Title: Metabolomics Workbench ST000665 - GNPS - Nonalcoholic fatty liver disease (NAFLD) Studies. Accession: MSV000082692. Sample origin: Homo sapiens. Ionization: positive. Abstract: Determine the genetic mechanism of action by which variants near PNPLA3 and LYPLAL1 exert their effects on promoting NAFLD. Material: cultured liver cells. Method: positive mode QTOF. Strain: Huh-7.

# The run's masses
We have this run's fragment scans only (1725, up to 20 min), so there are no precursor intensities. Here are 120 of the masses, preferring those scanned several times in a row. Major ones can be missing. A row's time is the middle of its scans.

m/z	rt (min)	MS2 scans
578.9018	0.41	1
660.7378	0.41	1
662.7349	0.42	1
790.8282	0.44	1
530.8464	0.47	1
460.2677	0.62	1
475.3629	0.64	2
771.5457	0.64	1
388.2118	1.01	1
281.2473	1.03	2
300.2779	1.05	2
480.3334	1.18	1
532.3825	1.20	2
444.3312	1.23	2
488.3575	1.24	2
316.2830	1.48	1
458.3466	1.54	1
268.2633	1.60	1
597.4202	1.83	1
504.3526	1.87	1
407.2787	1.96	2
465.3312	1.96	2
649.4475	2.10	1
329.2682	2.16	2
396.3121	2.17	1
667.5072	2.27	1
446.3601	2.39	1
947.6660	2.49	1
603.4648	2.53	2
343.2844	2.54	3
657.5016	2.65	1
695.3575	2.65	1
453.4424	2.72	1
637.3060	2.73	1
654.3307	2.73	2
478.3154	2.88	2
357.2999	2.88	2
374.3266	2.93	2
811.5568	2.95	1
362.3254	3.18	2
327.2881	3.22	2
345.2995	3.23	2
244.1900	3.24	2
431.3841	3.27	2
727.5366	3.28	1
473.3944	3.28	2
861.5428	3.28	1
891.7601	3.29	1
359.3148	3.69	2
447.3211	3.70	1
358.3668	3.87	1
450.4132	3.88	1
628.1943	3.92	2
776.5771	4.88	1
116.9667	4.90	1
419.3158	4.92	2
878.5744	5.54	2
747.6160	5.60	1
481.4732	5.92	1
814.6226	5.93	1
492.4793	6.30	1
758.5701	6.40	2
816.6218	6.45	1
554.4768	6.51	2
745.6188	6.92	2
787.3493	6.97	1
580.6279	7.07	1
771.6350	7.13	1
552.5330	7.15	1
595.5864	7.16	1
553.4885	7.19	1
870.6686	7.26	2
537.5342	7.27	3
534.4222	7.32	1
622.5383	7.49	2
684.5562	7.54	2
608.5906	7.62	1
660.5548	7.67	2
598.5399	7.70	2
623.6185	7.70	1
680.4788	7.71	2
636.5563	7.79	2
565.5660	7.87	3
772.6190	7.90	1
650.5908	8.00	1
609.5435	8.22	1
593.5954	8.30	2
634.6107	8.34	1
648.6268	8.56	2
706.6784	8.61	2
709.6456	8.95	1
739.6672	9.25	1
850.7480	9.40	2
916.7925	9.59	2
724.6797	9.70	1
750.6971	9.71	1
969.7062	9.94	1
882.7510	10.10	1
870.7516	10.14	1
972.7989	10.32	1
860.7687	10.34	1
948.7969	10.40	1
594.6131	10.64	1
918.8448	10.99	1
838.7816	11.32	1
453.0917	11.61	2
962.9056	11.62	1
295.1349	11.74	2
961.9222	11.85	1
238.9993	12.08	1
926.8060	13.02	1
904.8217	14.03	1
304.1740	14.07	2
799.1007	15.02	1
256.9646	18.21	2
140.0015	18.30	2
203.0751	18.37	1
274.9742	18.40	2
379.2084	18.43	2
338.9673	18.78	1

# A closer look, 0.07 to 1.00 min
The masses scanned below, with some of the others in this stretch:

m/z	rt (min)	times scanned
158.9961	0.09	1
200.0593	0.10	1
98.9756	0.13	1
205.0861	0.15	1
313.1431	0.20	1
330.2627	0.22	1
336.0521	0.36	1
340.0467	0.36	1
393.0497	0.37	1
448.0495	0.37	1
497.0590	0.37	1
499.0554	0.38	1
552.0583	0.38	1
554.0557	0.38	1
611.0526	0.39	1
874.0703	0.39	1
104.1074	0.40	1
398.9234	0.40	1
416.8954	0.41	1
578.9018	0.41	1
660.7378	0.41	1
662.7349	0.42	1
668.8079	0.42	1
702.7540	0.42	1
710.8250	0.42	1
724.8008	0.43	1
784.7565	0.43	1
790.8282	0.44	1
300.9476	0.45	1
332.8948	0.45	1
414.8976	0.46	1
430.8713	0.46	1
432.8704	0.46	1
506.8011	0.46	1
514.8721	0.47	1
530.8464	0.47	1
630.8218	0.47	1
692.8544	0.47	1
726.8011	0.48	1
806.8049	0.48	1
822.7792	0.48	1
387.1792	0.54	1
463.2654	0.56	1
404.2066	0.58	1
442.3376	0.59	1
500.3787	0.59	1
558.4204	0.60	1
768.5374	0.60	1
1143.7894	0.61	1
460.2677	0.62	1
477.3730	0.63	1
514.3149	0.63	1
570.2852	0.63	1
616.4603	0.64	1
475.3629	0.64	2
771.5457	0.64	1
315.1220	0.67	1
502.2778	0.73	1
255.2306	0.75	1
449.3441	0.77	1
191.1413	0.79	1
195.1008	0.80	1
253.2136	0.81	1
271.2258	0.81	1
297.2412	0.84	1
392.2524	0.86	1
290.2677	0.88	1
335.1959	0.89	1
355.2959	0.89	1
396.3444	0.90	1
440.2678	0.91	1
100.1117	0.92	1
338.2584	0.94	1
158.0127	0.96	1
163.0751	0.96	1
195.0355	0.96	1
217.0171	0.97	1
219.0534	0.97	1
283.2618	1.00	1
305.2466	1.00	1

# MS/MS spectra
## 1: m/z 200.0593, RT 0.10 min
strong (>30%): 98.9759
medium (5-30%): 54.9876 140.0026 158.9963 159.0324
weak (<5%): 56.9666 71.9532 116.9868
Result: Reads as calcium adduct ion (CaC7H14NO3+).

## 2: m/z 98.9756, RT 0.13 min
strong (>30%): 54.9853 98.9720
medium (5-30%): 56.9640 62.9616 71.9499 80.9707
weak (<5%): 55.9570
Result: Reads as inorganic or metal-containing ion.

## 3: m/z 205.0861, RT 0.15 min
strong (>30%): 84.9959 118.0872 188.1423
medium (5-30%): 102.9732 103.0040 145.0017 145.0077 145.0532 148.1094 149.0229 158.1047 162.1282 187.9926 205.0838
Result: Tentative composition C12H13O3+. The call may need more than this one scan. Much of the strong signal is not assigned to this ion.

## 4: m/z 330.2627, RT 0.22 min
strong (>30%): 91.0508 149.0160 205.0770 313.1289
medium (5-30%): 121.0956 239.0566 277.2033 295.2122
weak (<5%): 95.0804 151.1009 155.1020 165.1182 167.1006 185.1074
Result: Tentative composition C18H36NO4+. This scan alone may not settle the call. Much of the strong signal is not assigned to this ion.

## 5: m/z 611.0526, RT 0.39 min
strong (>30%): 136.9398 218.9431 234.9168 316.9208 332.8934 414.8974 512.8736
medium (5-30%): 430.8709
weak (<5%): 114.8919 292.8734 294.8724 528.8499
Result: Reads as inorganic or metal-containing ion.

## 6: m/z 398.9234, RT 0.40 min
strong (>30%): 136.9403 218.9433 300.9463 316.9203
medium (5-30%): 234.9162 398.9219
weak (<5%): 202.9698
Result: Reads as inorganic or metal-containing ion.

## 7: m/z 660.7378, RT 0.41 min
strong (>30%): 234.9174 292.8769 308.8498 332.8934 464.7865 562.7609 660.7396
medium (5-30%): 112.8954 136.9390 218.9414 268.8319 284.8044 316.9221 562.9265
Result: Reads as inorganic or metal-containing ion.

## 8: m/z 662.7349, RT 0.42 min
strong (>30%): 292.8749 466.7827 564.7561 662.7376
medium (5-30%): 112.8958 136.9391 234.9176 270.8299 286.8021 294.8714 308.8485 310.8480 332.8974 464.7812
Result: Reads as inorganic or metal-containing ion.

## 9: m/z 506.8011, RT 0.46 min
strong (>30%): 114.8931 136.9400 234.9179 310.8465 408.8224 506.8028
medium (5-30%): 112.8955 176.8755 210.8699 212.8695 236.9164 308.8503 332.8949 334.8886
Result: Reads as inorganic or metal-containing ion.

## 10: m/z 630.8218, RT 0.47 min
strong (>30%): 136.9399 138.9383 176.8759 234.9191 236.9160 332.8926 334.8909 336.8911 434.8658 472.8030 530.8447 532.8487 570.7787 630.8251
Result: Reads as inorganic or metal-containing ion.

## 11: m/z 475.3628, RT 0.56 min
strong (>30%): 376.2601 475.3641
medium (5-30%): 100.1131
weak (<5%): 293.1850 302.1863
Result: By mass alone: 100.1131 C6H14N+. Tentative formulas, best first: C27H47N4O3+ 0.14.

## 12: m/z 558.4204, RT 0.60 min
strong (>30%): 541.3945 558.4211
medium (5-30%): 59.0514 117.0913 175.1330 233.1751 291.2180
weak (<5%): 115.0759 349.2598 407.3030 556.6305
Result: Tentatively PPG (9), CC(O)COC(C)COC(C)COC(C)COC(C)COC(C)COC(C)COC(C)COC(C)CO (C27H56O10, [M+NH4]+).
Peak formulas, by exact mass: 117.0913 C6H13O2+ | 175.1330 C9H19O3+ | 233.1751 C12H25O4+ | 291.2180 C15H31O5+ | 541.3945 C27H57O10+ (NH3 lost) | 558.4211 precursor
Possible structures for C27H56O10 [M+NH4]+ (probability): 0.67 PPG (9), CC(O)COC(C)COC(C)COC(C)COC(C)COC(C)COC(C)COC(C)COC(C)CO | 0.33 not listed

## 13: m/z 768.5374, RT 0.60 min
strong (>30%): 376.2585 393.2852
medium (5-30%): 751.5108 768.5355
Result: Tentative composition C42H70N7O6+. Another ion of the same compound would help confirm this.
Peak formulas, by exact mass: 751.5108 C42H67N6O6+ (NH3 lost) | 768.5355 precursor

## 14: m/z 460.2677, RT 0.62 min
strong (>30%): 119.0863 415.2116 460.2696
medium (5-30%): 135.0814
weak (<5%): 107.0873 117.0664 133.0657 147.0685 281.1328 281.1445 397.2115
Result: Tentative composition C26H38NO6+.
Peak formulas, by exact mass: 119.0863 C9H11+ | 135.0814 C9H11O+ | 415.2116 C24H31O6+ (C2H7N lost) | 460.2696 precursor

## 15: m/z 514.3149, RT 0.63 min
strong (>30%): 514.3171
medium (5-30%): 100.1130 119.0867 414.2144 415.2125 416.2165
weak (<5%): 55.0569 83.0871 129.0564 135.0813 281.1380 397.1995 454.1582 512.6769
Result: By mass alone: 119.0867 C9H11+, 100.1130 C6H14N+.

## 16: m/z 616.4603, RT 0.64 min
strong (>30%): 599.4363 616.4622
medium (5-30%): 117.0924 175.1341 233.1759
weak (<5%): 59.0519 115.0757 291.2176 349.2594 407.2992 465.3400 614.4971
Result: Tentatively PPG (10), CC(O)COC(C)COC(C)COC(C)COC(C)COC(C)COC(C)COC(C)COC(C)COC(C)CO (C30H62O11, [M+NH4]+). Likely class: Organooxygen compounds.
Peak formulas, by exact mass: 117.0924 C6H13O2+ | 175.1341 C9H19O3+ | 233.1759 C12H25O4+ | 291.2176 C15H31O5+ | 599.4363 C30H63O11+ (NH3 lost) | 616.4622 precursor
Possible structures for C30H62O11 [M+NH4]+ (probability): 0.67 PPG (10), CC(O)COC(C)COC(C)COC(C)COC(C)COC(C)COC(C)COC(C)COC(C)COC(C)CO | 0.11 CC(O)COC(C)COC(C)COC(C)COC(C)COCC(C)OCC(C)OCC(C)OCC(C)OCC(C)O | 0.22 not listed

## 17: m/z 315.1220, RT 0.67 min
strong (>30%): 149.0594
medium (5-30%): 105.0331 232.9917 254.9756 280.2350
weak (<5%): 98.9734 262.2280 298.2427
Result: Tentatively Diethylene glycol dibenzoate, O=C(OCCOCCOC(=O)c1ccccc1)c1ccccc1 (C18H18O5, [M+H]+). This scan alone may not settle the call.
Peak formulas, by exact mass: 105.0331 C7H5O+ | 149.0594 C9H9O2+ (C9H10O3 lost)
Possible structures for C18H18O5 [M+H]+ (probability): 0.60 Diethylene glycol dibenzoate, O=C(OCCOCCOC(=O)c1ccccc1)c1ccccc1 | 0.40 not listed

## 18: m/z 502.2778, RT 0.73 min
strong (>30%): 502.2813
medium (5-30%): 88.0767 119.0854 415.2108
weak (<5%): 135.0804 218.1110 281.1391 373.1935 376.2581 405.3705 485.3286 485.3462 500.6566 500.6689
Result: By mass alone: 119.0854 C9H11+, 88.0767 C4H10NO+.

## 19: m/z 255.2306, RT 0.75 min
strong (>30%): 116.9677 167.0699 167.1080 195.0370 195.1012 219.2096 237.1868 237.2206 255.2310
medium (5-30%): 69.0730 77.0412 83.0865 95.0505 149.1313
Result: Composition C16H31O2+; not identified further. This scan alone may not settle the call. Much of the strong signal is not assigned to this ion.

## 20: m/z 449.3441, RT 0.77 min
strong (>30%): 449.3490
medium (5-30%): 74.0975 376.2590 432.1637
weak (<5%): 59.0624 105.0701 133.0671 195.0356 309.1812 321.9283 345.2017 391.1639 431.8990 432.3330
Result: By mass alone: 105.0701 C8H9+, 74.0975 C4H12N+.

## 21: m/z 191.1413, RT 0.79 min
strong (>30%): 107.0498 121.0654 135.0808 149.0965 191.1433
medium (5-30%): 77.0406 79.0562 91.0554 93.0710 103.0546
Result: Ion C13H19O+, likely [M+H]+ of C13H18O; structure open.
Peak formulas, by exact mass: 91.0554 C7H7+ (C6H12O lost) | 93.0710 C7H9+ (C6H10O lost) | 103.0546 C8H7+ (C5H12O lost) | 107.0498 C7H7O+ (C6H12 lost) | 121.0654 C8H9O+ (C5H10 lost) | 135.0808 C9H11O+ (C4H8 lost) | 149.0965 C10H13O+ (C3H6 lost) | 191.1433 precursor

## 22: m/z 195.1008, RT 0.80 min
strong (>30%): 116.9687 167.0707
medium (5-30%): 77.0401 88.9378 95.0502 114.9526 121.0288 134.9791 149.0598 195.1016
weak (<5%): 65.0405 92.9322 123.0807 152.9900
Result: Composition C11H15O3+; not identified further.

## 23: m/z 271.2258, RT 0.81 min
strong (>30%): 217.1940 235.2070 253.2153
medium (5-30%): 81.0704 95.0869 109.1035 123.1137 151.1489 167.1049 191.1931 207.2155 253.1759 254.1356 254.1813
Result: Losses from the precursor: 2 H2O to 235.2070. By mass alone: 151.1489 C11H19+, 81.0704 C6H9+.

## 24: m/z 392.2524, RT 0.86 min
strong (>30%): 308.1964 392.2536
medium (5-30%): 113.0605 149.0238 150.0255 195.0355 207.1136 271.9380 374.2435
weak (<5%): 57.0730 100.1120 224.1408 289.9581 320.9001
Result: Ion C21H34N3O4+, likely [M+H]+ of C21H33N3O4; structure open.
Peak formulas, by exact mass: 100.1120 C6H14N+ | 113.0605 C6H9O2+ | 149.0238 C8H5O3+ | 207.1136 C11H15N2O2+ (C10H19NO2 lost) | 224.1408 C11H18N3O2+ (C10H16O2 lost) | 308.1964 C16H26N3O3+ (C5H8O lost) | 374.2435 C21H32N3O3+ (H2O lost) | 392.2536 precursor
Possible structures for C21H33N3O4 [M+H]+ (probability): 0.20 CC(C)(C)C(=O)Nc1cc(NC(=O)C(C)(C)C)c(O)c(NC(=O)C(C)(C)C)c1 (in silico) | 0.80 not listed

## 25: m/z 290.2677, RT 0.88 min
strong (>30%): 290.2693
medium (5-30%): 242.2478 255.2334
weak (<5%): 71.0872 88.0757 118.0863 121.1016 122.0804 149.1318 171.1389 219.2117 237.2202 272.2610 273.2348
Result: Tentative composition C16H36NO3+.
Peak formulas, by exact mass: 88.0757 C4H10NO+ | 121.1016 C9H13+ | 149.1318 C11H17+ | 219.2117 C16H27+ | 242.2478 C15H32NO+ (CH4O2 lost) | 255.2334 C16H31O2+ (H2O + NH3 lost) | 272.2610 C16H34NO2+ (H2O lost) | 290.2693 precursor
Possible structures for C16H32O3 [M+NH4]+ (probability): 0.05 Hexadecanoic acid, 8-hydroxy-, (S)-, CCCCCCCCC(O)CCCCCCC(=O)O | 0.04 14-hydroxyhexadecanoate, CCC(O)CCCCCCCCCCCCC(=O)O | 0.04 3-Hydroxyhexadecanoic acid, CCCCCCCCCCCCCC(O)CC(=O)O | 0.87 not listed

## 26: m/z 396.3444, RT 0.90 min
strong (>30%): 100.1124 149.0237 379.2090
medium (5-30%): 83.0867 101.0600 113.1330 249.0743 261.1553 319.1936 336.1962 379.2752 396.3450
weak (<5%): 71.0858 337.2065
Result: By mass alone: 113.1330 C8H17+, 100.1124 C6H14N+, 83.0867 C6H11+.

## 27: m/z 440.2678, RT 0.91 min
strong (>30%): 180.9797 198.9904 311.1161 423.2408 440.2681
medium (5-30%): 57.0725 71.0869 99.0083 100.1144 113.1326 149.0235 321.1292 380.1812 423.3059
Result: Likely Docusate, CCCCC(CC)COC(=O)CC(C(=O)OCC(CC)CCCC)S(=O)(=O)O (C20H38O7S, [M+NH4]+).
Peak formulas, by exact mass: 71.0869 C5H11+ | 99.0083 C4H3O3+ | 113.1326 C8H17+ (piece *CC(CC)CCCC) | 149.0235 C8H5O3+ | 180.9797 C4H5O6S+ | 198.9904 C4H7O7S+ | 311.1161 C12H23O7S+ (C8H19N lost) | 423.2408 C20H39O7S+ (NH3 lost) | 440.2681 precursor
Possible structures for C20H38O7S [M+NH4]+ (probability): 0.74 Docusate, CCCCC(CC)COC(=O)CC(C(=O)OCC(CC)CCCC)S(=O)(=O)O | 0.04 1,4-dioctoxy-1,4-dioxobutane-2-sulfonic acid, CCCCCCCCOC(=O)CC(C(=O)OCCCCCCCC)S(=O)(=O)O | 0.22 not listed

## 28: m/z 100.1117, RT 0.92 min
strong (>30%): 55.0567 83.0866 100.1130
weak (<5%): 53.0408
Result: Composition C6H14N+; not identified further.

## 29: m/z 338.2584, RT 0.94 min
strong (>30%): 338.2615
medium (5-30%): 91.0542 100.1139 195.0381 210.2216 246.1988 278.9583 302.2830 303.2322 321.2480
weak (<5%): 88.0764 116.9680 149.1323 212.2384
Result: Tentative composition C21H37ClN+. This scan alone may not settle the call.

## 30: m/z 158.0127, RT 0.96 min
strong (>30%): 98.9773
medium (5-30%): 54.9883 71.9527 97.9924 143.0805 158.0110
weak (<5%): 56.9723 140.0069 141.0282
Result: Reads as inorganic or metal-containing ion.

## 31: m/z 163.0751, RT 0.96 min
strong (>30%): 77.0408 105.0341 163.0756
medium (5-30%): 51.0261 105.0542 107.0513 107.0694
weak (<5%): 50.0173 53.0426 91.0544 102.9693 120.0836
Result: Tentative composition C10H11O2+. Possibly formed in the source.
Peak formulas, by exact mass: 105.0341 C7H5O+ (C3H6O lost) | 163.0756 precursor

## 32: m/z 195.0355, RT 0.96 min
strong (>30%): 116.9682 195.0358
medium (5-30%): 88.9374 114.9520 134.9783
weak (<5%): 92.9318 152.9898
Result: Reads as inorganic or metal-containing ion.

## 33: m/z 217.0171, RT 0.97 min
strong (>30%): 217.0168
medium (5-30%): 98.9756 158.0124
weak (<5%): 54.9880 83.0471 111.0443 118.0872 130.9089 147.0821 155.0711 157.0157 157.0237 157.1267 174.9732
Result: Reads as iron adduct ion (FeC10H11NO+).

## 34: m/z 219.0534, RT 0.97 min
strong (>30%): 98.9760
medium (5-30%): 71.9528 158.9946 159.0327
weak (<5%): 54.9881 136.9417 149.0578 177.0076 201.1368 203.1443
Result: Reads as metal adduct ion.

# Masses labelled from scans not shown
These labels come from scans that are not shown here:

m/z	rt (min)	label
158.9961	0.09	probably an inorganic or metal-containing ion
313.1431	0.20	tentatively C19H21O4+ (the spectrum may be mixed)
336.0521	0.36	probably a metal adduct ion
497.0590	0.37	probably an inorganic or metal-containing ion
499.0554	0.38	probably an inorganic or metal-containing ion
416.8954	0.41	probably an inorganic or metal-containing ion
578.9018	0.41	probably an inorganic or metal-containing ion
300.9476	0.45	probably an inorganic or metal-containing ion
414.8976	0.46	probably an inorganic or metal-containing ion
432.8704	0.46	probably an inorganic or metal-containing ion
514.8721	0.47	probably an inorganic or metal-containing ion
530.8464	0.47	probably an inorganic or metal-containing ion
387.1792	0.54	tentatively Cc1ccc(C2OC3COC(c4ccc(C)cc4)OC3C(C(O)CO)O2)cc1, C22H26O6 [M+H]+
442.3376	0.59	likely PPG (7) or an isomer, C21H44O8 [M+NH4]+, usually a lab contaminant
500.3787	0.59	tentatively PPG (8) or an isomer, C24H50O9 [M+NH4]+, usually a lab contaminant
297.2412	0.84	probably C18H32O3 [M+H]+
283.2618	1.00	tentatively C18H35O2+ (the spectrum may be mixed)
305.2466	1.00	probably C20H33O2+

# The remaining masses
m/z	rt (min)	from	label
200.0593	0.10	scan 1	probably a calcium adduct ion
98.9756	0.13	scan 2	probably an inorganic or metal-containing ion
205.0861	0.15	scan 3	tentatively C12H13O3+ (the spectrum may be mixed)
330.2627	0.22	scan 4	tentatively C18H36NO4+ (the spectrum may be mixed)
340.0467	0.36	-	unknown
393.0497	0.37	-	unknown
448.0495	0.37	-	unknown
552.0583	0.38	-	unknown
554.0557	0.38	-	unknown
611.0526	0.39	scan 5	probably an inorganic or metal-containing ion
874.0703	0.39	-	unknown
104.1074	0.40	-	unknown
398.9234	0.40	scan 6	probably an inorganic or metal-containing ion
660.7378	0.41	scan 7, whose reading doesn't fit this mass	unknown
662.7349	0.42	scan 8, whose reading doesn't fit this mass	unknown
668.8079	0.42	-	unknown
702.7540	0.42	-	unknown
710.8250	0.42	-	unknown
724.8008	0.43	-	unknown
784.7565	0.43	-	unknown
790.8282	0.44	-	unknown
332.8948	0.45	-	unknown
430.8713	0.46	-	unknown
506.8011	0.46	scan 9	probably an inorganic or metal-containing ion
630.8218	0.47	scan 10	probably an inorganic or metal-containing ion
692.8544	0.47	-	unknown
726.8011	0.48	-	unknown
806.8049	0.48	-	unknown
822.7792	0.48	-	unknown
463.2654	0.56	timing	probably [M+K]+ of the molecule that gives 442.3376 (likely PPG (7) or an isomer), usually a lab contaminant
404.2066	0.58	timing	probably [M+NH4]+ of the molecule that gives 387.1792 (C22H26O6)
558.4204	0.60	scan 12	tentatively PPG (9), C27H56O10 [M+NH4]+, usually a lab contaminant
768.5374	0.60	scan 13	tentatively C42H70N7O6+
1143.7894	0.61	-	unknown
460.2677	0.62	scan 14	tentatively C26H38NO6+
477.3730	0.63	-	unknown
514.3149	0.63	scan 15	unknown
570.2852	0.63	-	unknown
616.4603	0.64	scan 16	tentatively PPG (10), C30H62O11 [M+NH4]+, usually a lab contaminant
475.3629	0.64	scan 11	unknown
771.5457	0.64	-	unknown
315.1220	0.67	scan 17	tentatively Diethylene glycol dibenzoate, C18H18O5 [M+H]+, usually a lab contaminant
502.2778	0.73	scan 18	unknown
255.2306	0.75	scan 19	probably C16H31O2+ (the spectrum may be mixed)
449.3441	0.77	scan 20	unknown
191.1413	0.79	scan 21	probably C13H18O [M+H]+
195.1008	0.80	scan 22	probably C11H15O3+
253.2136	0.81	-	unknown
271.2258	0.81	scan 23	unknown
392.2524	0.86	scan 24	probably C21H33N3O4 [M+H]+
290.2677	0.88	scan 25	tentatively C16H36NO3+
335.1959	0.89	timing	probably [M+K]+ of the molecule that gives 297.2412 (C18H32O3)
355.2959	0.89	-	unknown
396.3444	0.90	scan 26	unknown
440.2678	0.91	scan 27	likely Docusate, C20H38O7S [M+NH4]+, usually a lab contaminant
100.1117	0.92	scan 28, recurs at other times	probably C6H14N+ (perhaps background, or a peak's tail)
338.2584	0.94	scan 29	tentatively C21H37ClN+
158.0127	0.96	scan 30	probably an inorganic or metal-containing ion
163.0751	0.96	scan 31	tentatively C10H11O2+
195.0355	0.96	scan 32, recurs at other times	probably an inorganic or metal-containing ion (perhaps background, or a peak's tail)
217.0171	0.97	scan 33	probably an iron adduct ion
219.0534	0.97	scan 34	probably a metal adduct ion

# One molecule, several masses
- At 0.54 min, 2 masses probably come from one molecule, tentatively Cc1ccc(C2OC3COC(c4ccc(C)cc4)OC3C(C(O)CO)O2)cc1 (C22H26O6): 387.1792 [M+H]+ and 404.2066 [M+NH4]+.
- At 0.59 min, 2 masses probably come from one molecule, likely PPG (7) or an isomer (C21H44O8), usually a lab contaminant: 442.3376 [M+NH4]+ and 463.2654 [M+K]+.
- At 0.84 min, 2 masses probably come from one molecule, C18H32O3: 297.2412 [M+H]+ and 335.1959 [M+K]+.